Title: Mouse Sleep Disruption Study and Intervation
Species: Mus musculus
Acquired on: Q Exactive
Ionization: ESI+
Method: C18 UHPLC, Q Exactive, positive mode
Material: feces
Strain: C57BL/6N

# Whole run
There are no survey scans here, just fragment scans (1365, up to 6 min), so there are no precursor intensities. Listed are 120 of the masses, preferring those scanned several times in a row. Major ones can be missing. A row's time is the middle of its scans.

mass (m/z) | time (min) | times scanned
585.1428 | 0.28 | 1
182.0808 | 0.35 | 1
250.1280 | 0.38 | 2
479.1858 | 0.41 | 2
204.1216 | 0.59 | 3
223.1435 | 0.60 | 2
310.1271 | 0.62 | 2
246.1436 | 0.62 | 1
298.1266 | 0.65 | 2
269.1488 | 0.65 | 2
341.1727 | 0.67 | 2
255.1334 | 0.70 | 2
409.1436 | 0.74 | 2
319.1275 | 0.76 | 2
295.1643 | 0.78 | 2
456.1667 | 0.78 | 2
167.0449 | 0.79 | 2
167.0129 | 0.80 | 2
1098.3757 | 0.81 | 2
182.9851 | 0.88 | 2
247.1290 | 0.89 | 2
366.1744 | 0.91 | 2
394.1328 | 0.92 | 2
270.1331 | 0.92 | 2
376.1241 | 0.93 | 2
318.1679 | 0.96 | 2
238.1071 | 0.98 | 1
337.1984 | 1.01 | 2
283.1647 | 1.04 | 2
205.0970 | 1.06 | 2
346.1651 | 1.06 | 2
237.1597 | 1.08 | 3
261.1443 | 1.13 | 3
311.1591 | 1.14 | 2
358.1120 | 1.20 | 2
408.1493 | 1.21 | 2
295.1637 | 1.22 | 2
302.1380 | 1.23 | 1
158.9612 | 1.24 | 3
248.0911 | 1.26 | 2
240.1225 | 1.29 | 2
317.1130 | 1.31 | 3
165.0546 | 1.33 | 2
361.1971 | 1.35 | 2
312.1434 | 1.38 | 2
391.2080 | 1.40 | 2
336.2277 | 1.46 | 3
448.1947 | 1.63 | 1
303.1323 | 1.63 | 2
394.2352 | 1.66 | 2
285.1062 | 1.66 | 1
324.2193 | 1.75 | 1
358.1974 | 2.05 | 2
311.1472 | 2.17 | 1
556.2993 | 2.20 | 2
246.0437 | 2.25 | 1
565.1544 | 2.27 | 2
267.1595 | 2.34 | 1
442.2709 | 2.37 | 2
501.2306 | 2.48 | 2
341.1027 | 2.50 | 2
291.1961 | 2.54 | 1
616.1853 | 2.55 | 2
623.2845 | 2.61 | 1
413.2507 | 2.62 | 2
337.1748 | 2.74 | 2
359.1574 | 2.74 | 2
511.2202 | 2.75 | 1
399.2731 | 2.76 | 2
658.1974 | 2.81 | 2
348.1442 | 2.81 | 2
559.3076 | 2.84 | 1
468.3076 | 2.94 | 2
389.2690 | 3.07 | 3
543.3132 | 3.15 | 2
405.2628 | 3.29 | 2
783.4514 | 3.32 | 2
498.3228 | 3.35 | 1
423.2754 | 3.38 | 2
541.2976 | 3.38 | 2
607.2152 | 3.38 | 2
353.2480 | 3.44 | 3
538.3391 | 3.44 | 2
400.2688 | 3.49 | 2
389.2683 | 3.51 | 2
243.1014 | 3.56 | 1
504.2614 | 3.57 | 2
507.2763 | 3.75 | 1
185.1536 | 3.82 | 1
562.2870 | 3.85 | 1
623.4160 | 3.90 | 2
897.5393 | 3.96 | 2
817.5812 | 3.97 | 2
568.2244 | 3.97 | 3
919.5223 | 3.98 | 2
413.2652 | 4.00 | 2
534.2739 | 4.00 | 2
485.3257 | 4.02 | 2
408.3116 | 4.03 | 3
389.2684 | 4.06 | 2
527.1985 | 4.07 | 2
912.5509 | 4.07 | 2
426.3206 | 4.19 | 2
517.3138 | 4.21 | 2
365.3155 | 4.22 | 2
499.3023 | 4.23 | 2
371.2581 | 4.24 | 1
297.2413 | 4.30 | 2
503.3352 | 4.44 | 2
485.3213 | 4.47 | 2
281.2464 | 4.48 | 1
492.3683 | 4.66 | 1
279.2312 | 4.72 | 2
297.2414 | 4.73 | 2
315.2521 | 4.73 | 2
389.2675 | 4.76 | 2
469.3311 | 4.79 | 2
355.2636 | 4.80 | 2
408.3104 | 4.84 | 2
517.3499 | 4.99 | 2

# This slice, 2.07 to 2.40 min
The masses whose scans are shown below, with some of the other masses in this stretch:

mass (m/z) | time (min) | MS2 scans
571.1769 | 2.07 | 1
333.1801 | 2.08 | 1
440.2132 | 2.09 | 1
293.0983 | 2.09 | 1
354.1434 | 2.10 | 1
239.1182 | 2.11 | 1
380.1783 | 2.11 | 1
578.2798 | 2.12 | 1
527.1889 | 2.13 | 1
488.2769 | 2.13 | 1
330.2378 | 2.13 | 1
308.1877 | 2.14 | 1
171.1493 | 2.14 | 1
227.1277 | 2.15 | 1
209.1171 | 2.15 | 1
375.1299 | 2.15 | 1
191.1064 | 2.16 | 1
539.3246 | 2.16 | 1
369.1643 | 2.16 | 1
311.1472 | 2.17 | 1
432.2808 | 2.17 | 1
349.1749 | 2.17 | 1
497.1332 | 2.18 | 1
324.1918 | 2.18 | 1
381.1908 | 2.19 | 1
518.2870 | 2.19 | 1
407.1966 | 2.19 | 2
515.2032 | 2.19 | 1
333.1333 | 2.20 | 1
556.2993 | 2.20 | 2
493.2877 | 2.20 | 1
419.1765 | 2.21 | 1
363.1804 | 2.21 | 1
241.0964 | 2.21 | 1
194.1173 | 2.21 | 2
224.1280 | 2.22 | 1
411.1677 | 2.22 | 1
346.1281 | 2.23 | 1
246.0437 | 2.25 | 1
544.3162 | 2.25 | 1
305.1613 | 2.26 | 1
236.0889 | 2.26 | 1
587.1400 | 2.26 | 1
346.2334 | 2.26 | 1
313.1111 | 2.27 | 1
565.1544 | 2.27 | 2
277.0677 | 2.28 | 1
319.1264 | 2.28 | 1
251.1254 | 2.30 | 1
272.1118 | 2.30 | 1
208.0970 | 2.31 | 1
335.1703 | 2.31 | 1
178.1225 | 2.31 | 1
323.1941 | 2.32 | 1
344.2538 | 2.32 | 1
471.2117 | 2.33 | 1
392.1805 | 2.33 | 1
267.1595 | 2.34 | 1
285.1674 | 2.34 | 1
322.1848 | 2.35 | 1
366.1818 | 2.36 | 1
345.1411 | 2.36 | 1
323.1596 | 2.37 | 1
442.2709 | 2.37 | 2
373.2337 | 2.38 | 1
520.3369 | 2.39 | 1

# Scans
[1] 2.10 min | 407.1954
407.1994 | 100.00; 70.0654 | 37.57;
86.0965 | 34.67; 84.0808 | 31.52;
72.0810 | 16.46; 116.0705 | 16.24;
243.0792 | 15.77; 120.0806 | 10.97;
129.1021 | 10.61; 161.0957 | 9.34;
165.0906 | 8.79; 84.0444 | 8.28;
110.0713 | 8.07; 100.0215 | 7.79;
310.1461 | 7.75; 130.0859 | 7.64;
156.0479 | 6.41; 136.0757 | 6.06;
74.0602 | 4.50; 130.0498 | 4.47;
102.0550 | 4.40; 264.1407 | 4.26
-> Tentative formulas, best first: C24H27N2O4+, score 0.40. By mass alone: 116.0705 C5H10NO2+, 86.0965 C5H12N+, 84.0808 C5H10N+, 72.0810 C4H10N+, 70.0654 C4H8N+. Commonly read as 86.0965 (leucine or isoleucine immonium), 84.0808 (lysine or pipecolate immonium), 70.0654 (proline immonium), though other structures fit.

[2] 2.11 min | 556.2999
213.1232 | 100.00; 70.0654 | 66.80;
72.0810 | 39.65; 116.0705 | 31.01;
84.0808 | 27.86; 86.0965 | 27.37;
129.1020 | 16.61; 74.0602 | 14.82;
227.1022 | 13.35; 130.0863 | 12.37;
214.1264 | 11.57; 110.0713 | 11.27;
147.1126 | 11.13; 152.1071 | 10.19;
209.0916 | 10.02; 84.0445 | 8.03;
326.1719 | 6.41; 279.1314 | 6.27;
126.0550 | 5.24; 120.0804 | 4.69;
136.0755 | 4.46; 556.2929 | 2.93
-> Assigned ions: 213.1232 C10H17N2O3+, 72.0810 C4H10N+, 70.0654 C4H8N+. C25H42N5O9+; most likely C25H41N5O9 as [M+H]+. No structure assigned. Confidence 0.96.
Ranked candidates for C25H41N5O9 [M+H]+:
- CC(=O)NC(C(=O)NC(C(=O)NC(C(=O)N1CCCC1C(=O)N1CCCC1C(=O)O)C(C)C)C(C)O)C(C)O (in silico): 20%
- something else: 80%

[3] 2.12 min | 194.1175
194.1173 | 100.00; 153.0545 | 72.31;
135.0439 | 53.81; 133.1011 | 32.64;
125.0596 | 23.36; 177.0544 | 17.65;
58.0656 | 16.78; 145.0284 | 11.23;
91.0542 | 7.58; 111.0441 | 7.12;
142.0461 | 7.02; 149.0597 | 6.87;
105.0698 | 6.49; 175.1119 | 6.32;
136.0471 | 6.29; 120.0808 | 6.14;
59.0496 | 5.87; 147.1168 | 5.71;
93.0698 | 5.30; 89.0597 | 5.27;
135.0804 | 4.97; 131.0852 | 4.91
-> Assigned product ions: 135.0439 C8H7O2+, 133.1011 C10H13+, 125.0596 C7H9O2+, 111.0441 C6H7O2+, 91.0542 C7H7+, 58.0656 C3H8N+. Composition C11H16NO2+; not identified further. Confidence 1.00.

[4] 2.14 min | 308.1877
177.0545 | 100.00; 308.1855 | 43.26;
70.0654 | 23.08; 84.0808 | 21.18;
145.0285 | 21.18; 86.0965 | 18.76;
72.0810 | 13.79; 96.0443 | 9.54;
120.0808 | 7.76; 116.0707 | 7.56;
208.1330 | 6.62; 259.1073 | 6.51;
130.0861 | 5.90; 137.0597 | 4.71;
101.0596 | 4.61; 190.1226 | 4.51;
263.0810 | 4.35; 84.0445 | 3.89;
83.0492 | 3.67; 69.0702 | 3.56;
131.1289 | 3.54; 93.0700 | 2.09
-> By mass alone: 120.0808 C8H10N+, 86.0965 C5H12N+, 84.0808 C5H10N+, 72.0810 C4H10N+, 70.0654 C4H8N+. Commonly read as 86.0965 (leucine or isoleucine immonium), 84.0808 (lysine or pipecolate immonium), 70.0654 (proline immonium), though other structures fit.

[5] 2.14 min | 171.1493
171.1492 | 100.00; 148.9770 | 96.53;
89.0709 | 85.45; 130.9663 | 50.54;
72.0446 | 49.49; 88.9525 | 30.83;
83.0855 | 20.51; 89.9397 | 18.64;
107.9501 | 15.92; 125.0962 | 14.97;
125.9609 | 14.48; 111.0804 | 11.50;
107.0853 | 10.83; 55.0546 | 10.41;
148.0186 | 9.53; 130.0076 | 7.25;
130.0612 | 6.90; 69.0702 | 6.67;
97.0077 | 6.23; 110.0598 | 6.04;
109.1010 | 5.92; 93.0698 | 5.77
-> Assigned ions: 89.0709 C3H9N2O+, 72.0446 C3H6NO+. Tentative composition C9H19N2O+.

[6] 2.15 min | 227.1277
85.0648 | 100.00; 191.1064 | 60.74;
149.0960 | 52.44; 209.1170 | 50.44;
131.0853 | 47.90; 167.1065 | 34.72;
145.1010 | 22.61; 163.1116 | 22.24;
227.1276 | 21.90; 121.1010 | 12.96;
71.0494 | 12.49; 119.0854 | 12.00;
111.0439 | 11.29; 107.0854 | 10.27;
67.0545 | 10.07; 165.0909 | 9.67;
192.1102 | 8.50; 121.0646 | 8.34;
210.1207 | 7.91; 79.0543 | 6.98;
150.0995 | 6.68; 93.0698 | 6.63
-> Assigned ions: 209.1170 C12H17O3+, 191.1064 C12H15O2+, 167.1065 C10H15O2+, 149.0960 C10H13O+, 131.0853 C10H11+, 85.0648 C5H9O+. Tentative: 12-hydroxyjasmonic acid (C12H18O4, [M+H]+), O=C(O)CC1CCC(=O)C1CC=CCCO, or a close isomer.

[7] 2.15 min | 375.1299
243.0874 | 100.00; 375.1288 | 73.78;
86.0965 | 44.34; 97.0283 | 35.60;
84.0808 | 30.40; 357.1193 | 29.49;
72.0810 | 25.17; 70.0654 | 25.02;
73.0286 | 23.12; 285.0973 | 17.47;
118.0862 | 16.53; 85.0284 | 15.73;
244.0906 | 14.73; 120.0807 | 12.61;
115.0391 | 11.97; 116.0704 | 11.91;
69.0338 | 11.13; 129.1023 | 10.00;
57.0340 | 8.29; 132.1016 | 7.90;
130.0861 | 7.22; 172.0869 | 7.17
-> Fragment formulas: 97.0283 C5H5O2+, 86.0965 C5H12N+, 84.0808 C5H10N+. Tentative composition C17H19N4O6+. Confidence 0.68.
Ranked candidates for C17H18N4O6 [M+H]+:
- Vitamin B2 aldehyde, Cc1cc2nc3c(=O)[nH]c(=O)nc-3n(CC(O)C(O)C(O)C=O)c2cc1C: 41%
- Cc1cc2nc3c(=O)[nH]c(=O)nc-3n(CC3OC(O)C(O)C3O)c2cc1C: 11%
- Cc1cc2nc3c(=O)[nH]c(=O)nc-3n(C3OCC(O)C(O)C3O)c2cc1C: 6%
- something else: 42%

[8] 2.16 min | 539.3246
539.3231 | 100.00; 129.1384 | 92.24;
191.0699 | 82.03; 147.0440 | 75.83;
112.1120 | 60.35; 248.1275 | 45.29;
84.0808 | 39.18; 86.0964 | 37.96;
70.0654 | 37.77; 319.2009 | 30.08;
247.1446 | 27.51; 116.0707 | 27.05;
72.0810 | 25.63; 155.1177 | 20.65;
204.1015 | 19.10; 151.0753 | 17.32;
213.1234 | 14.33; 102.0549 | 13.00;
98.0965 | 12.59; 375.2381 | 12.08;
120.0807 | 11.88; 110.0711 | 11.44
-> Assigned product ions: 191.0699 C11H11O3+, 129.1384 C7H17N2+. C30H43N4O5+; most likely C30H42N4O5 as [M+H]+. No structure assigned. Confidence 0.81.
Ranked candidates for C30H42N4O5 [M+H]+:
- COc1ccc(C=CC(=O)N2CCCCNCCCNC(c3ccc(O)cc3)CC(=O)NCCC2)cc1OC (in silico): 11%
- something else: 89%

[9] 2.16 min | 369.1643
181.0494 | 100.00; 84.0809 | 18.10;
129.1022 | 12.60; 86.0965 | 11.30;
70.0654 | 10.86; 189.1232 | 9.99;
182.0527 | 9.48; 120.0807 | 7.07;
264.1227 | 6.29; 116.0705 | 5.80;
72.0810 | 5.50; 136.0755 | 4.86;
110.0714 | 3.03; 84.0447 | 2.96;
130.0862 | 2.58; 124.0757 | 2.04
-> Peaks explained: 181.0494 C9H9O4+, 84.0809 C5H10N+. C17H25N2O7+; most likely C17H24N2O7 as [M+H]+. No structure assigned. Confidence 0.97.
Ranked candidates for C17H24N2O7 [M+H]+:
- COc1cc(C(=O)NCCCCC(NC(C)=O)C(=O)O)cc(OC)c1O (in silico): 21%
- something else: 79%

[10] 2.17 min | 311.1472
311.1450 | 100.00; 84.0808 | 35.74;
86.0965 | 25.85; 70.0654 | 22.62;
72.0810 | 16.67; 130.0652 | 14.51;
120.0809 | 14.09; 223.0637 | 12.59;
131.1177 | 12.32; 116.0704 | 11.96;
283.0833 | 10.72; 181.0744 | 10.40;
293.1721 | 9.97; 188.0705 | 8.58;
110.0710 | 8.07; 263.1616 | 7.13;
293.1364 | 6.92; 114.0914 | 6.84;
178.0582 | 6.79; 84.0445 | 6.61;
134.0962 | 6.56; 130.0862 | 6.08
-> Precursor loses H2O to 293.1364. By mass alone: 130.0652 C9H8N+, 86.0965 C5H12N+, 84.0808 C5H10N+, 72.0810 C4H10N+, 70.0654 C4H8N+. Commonly read as 130.0652 (indole methylene), 86.0965 (leucine or isoleucine immonium), 84.0808 (lysine or pipecolate immonium), though other structures fit.

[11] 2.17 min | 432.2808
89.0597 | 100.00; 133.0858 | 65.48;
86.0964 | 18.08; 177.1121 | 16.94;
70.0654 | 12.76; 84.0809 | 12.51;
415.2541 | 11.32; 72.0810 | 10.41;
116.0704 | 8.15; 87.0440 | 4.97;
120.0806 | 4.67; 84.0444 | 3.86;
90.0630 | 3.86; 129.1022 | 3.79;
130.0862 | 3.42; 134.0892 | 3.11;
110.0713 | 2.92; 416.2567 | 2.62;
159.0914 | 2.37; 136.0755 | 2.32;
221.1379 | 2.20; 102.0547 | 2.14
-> Assigned ions: 177.1121 C8H17O4+, 133.0858 C6H13O3+, 89.0597 C4H9O2+. [M+NH4]+ of C18H38O10, probably Nonaethylene glycol, OCCOCCOCCOCCOCCOCCOCCOCCOCCO. Confidence 0.83. Class: Organooxygen compounds.
Ranked candidates for C18H38O10 [M+NH4]+:
- Nonaethylene glycol, OCCOCCOCCOCCOCCOCCOCCOCCOCCO: 83%
- something else: 17%

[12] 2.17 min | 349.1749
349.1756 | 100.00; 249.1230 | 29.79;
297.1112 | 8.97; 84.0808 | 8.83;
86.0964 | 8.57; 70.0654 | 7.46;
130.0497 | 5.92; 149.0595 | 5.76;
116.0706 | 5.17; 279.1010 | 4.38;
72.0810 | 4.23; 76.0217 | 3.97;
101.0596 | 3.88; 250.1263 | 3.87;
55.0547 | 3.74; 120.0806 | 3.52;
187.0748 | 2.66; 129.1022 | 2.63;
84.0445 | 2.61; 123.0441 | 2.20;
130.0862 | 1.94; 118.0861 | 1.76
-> Fragment formulas: 249.1230 C13H17N2O3+, 84.0808 C5H10N+. Composition C18H25N2O5+; not identified further. Confidence 0.93.

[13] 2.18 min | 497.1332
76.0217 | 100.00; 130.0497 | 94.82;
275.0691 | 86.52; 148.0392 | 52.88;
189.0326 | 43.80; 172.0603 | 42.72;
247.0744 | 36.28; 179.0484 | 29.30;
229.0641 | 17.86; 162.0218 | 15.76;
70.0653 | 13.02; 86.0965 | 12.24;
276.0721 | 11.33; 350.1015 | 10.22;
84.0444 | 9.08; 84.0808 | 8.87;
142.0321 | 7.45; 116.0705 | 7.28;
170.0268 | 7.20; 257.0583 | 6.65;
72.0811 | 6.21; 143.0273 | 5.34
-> Peaks explained: 172.0603 C7H10NO4+, 162.0218 C5H8NO3S+, 148.0392 C8H6NO2+, 130.0497 C5H8NO3+, 76.0217 C2H6NS+, 70.0653 C4H8N+. C20H25N4O9S+; most likely C20H24N4O9S as [M+H]+. No structure assigned. Confidence 0.79.

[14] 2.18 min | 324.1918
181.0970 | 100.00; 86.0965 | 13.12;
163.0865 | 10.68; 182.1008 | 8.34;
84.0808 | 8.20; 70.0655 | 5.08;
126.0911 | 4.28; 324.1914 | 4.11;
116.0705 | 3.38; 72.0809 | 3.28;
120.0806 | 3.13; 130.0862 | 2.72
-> Tentative composition C16H26N3O4+. This scan alone may not settle the call. Confidence 0.57.

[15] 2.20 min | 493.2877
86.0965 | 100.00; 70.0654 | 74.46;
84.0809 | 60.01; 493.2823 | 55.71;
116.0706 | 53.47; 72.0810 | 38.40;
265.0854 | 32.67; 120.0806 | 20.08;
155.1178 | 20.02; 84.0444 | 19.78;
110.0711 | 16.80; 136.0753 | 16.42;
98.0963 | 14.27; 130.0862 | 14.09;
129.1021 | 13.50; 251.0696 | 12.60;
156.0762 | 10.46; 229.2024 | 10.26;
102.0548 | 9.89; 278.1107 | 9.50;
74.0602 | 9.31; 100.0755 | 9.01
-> By mass alone: 116.0706 C5H10NO2+, 86.0965 C5H12N+, 84.0809 C5H10N+, 72.0810 C4H10N+, 70.0654 C4H8N+. Commonly read as 86.0965 (leucine or isoleucine immonium), 84.0809 (lysine or pipecolate immonium), 70.0654 (proline immonium), though other structures fit.

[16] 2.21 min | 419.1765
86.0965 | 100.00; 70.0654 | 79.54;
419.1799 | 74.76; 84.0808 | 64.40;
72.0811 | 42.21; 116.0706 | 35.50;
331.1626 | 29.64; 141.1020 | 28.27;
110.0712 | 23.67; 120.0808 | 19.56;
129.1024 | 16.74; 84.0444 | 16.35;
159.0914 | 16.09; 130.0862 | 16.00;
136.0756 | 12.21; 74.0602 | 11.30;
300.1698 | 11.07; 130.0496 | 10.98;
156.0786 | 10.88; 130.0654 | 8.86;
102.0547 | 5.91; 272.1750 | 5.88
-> Tentative formulas, best first: C16H27N4O9+, score 0.28. By mass alone: 116.0706 C5H10NO2+, 86.0965 C5H12N+, 84.0808 C5H10N+, 72.0811 C4H10N+, 70.0654 C4H8N+. Commonly read as 86.0965 (leucine or isoleucine immonium), 84.0808 (lysine or pipecolate immonium), 70.0654 (proline immonium), though other structures fit.

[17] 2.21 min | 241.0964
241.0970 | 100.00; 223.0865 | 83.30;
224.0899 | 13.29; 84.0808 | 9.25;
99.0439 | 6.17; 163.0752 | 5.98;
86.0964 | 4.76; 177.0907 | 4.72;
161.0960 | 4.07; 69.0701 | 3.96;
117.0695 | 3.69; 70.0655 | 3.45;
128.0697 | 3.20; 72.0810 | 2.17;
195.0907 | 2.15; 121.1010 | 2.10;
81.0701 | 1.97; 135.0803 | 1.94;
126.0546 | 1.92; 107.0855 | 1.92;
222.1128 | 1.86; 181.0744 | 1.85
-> Assigned product ions: 223.0865 C14H11N2O+, 163.0752 C10H11O2+, 117.0695 C9H9+, 99.0439 C5H7O2+, 70.0655 C4H8N+. C14H13N2O2+; most likely C14H12N2O2 as [M+H]+. No structure assigned. Confidence 0.98.

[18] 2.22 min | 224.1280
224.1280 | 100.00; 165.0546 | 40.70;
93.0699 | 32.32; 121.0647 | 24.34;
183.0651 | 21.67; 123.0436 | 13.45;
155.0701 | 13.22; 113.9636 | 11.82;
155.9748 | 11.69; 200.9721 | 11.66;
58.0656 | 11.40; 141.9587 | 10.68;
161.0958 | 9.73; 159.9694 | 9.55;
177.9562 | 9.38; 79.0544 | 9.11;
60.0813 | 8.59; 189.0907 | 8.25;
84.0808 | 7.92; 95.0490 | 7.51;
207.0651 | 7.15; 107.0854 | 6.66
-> Assigned product ions: 165.0546 C9H9O3+, 155.0701 C8H11O3+, 123.0436 C7H7O2+, 121.0647 C8H9O+, 93.0699 C7H9+, 58.0656 C3H8N+. Composition C12H18NO3+; not identified further. Confidence 1.00.

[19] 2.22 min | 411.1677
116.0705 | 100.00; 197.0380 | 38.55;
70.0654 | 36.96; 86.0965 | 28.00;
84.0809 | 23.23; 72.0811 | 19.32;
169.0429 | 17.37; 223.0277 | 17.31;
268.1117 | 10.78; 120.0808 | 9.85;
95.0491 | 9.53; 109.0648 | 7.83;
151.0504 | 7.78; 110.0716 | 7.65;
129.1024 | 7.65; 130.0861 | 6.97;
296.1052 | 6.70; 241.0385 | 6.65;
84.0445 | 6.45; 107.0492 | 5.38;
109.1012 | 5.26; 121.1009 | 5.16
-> By mass alone: 116.0705 C5H10NO2+, 86.0965 C5H12N+, 84.0809 C5H10N+, 72.0811 C4H10N+, 70.0654 C4H8N+. Commonly read as 86.0965 (leucine or isoleucine immonium), 84.0809 (lysine or pipecolate immonium), 70.0654 (proline immonium), though other structures fit.

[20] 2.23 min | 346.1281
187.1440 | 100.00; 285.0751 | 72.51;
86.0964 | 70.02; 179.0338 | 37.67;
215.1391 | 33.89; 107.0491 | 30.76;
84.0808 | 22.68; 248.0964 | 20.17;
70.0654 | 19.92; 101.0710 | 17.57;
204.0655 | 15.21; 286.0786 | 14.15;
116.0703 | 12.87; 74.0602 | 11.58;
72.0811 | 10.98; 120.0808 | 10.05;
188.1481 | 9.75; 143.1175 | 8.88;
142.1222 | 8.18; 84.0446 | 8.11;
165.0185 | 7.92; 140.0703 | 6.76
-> By mass alone: 116.0703 C5H10NO2+, 101.0710 C4H9N2O+, 86.0964 C5H12N+, 84.0808 C5H10N+, 70.0654 C4H8N+. Commonly read as 86.0964 (leucine or isoleucine immonium), 84.0808 (lysine or pipecolate immonium), 70.0654 (proline immonium), though other structures fit.

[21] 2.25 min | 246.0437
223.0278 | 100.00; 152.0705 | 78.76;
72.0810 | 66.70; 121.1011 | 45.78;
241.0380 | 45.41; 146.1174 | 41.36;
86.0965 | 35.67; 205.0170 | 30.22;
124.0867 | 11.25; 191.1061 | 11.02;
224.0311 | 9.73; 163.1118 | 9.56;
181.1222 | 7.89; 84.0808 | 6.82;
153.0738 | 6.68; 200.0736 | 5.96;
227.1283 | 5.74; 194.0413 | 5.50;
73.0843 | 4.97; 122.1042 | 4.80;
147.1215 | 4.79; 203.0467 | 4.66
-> By mass alone: 84.0808 C5H10N+, 72.0810 C4H10N+.

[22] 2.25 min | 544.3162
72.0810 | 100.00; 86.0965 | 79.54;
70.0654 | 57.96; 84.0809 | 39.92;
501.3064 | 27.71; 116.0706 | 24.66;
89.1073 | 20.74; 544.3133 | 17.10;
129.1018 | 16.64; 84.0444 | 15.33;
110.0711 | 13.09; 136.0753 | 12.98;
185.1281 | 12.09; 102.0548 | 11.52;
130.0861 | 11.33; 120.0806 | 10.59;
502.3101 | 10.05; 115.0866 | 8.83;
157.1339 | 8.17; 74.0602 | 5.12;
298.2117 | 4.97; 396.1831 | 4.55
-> Tentative formulas, best first: C33H42N3O4+, score 0.08. By mass alone: 116.0706 C5H10NO2+, 86.0965 C5H12N+, 84.0809 C5H10N+, 72.0810 C4H10N+, 70.0654 C4H8N+. Commonly read as 86.0965 (leucine or isoleucine immonium), 84.0809 (lysine or pipecolate immonium), 70.0654 (proline immonium), though other structures fit.

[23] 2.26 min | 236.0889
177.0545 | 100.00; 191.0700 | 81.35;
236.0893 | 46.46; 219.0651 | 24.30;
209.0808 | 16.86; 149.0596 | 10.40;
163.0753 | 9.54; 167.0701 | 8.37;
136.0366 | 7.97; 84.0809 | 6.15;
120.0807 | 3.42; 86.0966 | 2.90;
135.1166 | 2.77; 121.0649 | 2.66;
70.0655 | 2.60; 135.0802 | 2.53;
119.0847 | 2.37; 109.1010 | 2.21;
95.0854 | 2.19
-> Peaks explained: 177.0545 C10H9O3+, 163.0753 C10H11O2+, 149.0596 C9H9O2+. Tentative composition C10H15NNaO4+.

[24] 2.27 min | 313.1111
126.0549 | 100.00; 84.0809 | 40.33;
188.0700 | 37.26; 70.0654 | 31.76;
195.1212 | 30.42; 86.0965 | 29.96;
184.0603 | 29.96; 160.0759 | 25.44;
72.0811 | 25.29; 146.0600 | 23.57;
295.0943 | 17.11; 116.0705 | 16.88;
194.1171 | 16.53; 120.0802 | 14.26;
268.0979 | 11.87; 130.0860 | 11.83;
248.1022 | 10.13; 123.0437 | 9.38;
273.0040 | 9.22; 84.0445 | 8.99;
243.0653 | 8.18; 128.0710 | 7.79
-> By mass alone: 116.0705 C5H10NO2+, 86.0965 C5H12N+, 84.0809 C5H10N+, 72.0811 C4H10N+, 70.0654 C4H8N+. Commonly read as 86.0965 (leucine or isoleucine immonium), 84.0809 (lysine or pipecolate immonium), 70.0654 (proline immonium), though other structures fit.

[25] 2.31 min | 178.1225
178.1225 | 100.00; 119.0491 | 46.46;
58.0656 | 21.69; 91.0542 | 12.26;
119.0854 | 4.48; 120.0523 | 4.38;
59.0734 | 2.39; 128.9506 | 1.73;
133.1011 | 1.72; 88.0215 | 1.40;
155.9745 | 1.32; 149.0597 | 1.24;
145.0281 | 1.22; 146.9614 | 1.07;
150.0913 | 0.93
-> Assigned product ions: 119.0854 C9H11+, 119.0491 C8H7O+, 91.0542 C7H7+, 58.0656 C3H8N+. Composition C11H16NO+; not identified further. Confidence 1.00.
Ranked candidates for C11H16NO [M]+:
- (3-formylphenyl)methyl-trimethylazanium, C[N+](C)(C)Cc1cccc(C=O)c1: 8%
- (2-formylphenyl)methyl-trimethylazanium, C[N+](C)(C)Cc1ccccc1C=O: 5%
- something else: 87%

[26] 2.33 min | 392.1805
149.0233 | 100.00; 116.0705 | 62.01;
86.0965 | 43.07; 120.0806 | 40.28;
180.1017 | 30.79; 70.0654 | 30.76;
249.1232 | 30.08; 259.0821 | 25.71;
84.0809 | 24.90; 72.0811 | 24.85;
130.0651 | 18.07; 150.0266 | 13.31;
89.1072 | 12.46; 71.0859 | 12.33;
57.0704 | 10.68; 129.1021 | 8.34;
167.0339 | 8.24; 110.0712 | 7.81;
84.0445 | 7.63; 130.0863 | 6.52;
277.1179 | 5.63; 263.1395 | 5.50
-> Fragment formulas: 180.1017 C10H14NO2+, 149.0233 C8H5O3+, 120.0806 C8H10N+, 116.0705 C5H10NO2+, 86.0965 C5H12N+, 70.0654 C4H8N+. [M+H]+ of C19H25N3O6; a weak lead is Phe-Glu-Pro, NC(Cc1ccccc1)C(=O)NC(CCC(=O)O)C(=O)N1CCCC1C(=O)O or something close to it. Confidence 0.51. Class: Carboxylic acids and derivatives.
Ranked candidates for C19H25N3O6 [M+H]+:
- Phe-Glu-Pro, NC(Cc1ccccc1)C(=O)NC(CCC(=O)O)C(=O)N1CCCC1C(=O)O: 12%
- Glu-Phe-Pro, NC(CCC(=O)O)C(=O)NC(Cc1ccccc1)C(=O)N1CCCC1C(=O)O: 3%
- something else: 85%

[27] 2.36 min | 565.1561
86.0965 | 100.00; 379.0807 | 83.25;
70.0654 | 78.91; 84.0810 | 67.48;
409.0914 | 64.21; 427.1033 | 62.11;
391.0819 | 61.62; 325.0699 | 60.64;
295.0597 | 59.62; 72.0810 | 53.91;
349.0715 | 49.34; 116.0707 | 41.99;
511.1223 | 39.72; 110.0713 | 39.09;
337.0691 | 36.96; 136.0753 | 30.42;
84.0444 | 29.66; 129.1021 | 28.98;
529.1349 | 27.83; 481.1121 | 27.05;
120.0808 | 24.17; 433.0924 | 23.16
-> Precursor loses 2 H2O to 529.1349. By mass alone: 116.0707 C5H10NO2+, 86.0965 C5H12N+, 84.0810 C5H10N+, 72.0810 C4H10N+, 70.0654 C4H8N+. Commonly read as 86.0965 (leucine or isoleucine immonium), 84.0810 (lysine or pipecolate immonium), 70.0654 (proline immonium), though other structures fit.

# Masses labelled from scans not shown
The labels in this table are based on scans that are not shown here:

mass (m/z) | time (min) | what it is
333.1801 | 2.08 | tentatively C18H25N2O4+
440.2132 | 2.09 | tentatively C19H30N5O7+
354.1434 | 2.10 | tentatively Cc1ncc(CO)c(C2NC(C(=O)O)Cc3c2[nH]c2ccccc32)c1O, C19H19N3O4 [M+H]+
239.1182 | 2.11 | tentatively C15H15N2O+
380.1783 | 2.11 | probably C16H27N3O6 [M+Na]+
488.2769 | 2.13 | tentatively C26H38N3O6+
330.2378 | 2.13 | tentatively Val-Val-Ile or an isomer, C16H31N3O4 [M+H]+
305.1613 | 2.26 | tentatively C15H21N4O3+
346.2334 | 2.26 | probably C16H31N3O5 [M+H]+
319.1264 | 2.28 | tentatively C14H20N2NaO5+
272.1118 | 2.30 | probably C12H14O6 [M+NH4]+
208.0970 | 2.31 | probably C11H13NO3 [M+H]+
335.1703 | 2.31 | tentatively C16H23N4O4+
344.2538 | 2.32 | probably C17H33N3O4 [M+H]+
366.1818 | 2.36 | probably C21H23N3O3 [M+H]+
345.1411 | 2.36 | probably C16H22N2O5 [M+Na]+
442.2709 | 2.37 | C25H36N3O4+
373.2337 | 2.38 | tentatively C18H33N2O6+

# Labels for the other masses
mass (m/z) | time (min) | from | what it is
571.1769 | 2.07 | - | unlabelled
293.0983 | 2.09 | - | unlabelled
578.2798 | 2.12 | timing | probably [M+Na]+ of the molecule that gives 556.2993 (C25H41N5O9)
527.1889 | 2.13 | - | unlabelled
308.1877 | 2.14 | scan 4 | unlabelled
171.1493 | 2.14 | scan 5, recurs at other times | tentatively C9H19N2O+ (perhaps background, or a peak's tail)
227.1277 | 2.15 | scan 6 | tentatively 12-hydroxyjasmonic acid or an isomer, C12H18O4 [M+H]+
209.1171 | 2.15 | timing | probably [M+H-H2O]+ of the molecule that gives 227.1277 (tentatively 12-hydroxyjasmonic acid or an isomer)
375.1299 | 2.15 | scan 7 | tentatively C17H19N4O6+
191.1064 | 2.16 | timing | probably [M+H-2H2O]+ of the molecule that gives 227.1277 (tentatively 12-hydroxyjasmonic acid or an isomer)
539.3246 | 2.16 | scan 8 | probably C30H42N4O5 [M+H]+
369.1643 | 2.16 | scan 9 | probably C17H24N2O7 [M+H]+
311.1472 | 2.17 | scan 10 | unlabelled
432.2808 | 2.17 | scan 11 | likely Nonaethylene glycol, C18H38O10 [M+NH4]+, usually a lab contaminant
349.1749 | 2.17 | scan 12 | C18H25N2O5+
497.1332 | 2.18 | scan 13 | probably C20H24N4O9S [M+H]+
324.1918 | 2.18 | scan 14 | tentatively C16H26N3O4+
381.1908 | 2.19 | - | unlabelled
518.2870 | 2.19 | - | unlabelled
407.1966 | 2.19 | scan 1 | unlabelled
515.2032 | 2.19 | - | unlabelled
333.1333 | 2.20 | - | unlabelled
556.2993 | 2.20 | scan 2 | probably C25H41N5O9 [M+H]+
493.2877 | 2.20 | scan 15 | unlabelled
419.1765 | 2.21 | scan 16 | unlabelled
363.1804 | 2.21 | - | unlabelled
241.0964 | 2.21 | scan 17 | probably C14H12N2O2 [M+H]+
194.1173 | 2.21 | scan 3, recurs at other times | C11H16NO2+ (perhaps background, or a peak's tail)
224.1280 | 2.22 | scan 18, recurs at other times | C12H18NO3+ (perhaps background, or a peak's tail)
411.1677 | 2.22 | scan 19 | unlabelled
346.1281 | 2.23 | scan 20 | unlabelled
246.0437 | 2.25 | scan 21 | unlabelled
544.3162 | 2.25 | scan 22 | unlabelled
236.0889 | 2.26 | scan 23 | tentatively C10H15NNaO4+
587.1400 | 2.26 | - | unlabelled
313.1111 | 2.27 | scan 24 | unlabelled
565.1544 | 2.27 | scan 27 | unlabelled
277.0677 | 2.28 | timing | probably [M+Na]+ of the molecule that gives 272.1118 (C12H14O6)
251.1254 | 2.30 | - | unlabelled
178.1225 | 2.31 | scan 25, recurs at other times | C11H16NO+ (perhaps background, or a peak's tail)
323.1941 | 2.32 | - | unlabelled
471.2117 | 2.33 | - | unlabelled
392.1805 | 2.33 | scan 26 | tentatively Phe-Glu-Pro or an isomer, C19H25N3O6 [M+H]+
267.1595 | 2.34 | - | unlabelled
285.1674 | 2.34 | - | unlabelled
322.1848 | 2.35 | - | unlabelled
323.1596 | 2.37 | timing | probably [M+H]+ of the molecule that gives 345.1411 (C16H22N2O5)
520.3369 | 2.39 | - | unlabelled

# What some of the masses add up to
- At 2.15 min, 3 masses probably come from one molecule, tentatively 12-hydroxyjasmonic acid or an isomer (C12H18O4): 227.1277 [M+H]+, 209.1171 [M+H-H2O]+ and 191.1064 [M+H-2H2O]+.
- At 2.20 min, 2 masses probably come from one molecule, C25H41N5O9: 556.2993 [M+H]+ and 578.2798 [M+Na]+.
- At 2.30 min, 2 masses probably come from one molecule, C12H14O6: 272.1118 [M+NH4]+ and 277.0677 [M+Na]+.
- At 2.36 min, 2 masses probably come from one molecule, C16H22N2O5: 345.1411 [M+Na]+ and 323.1596 [M+H]+.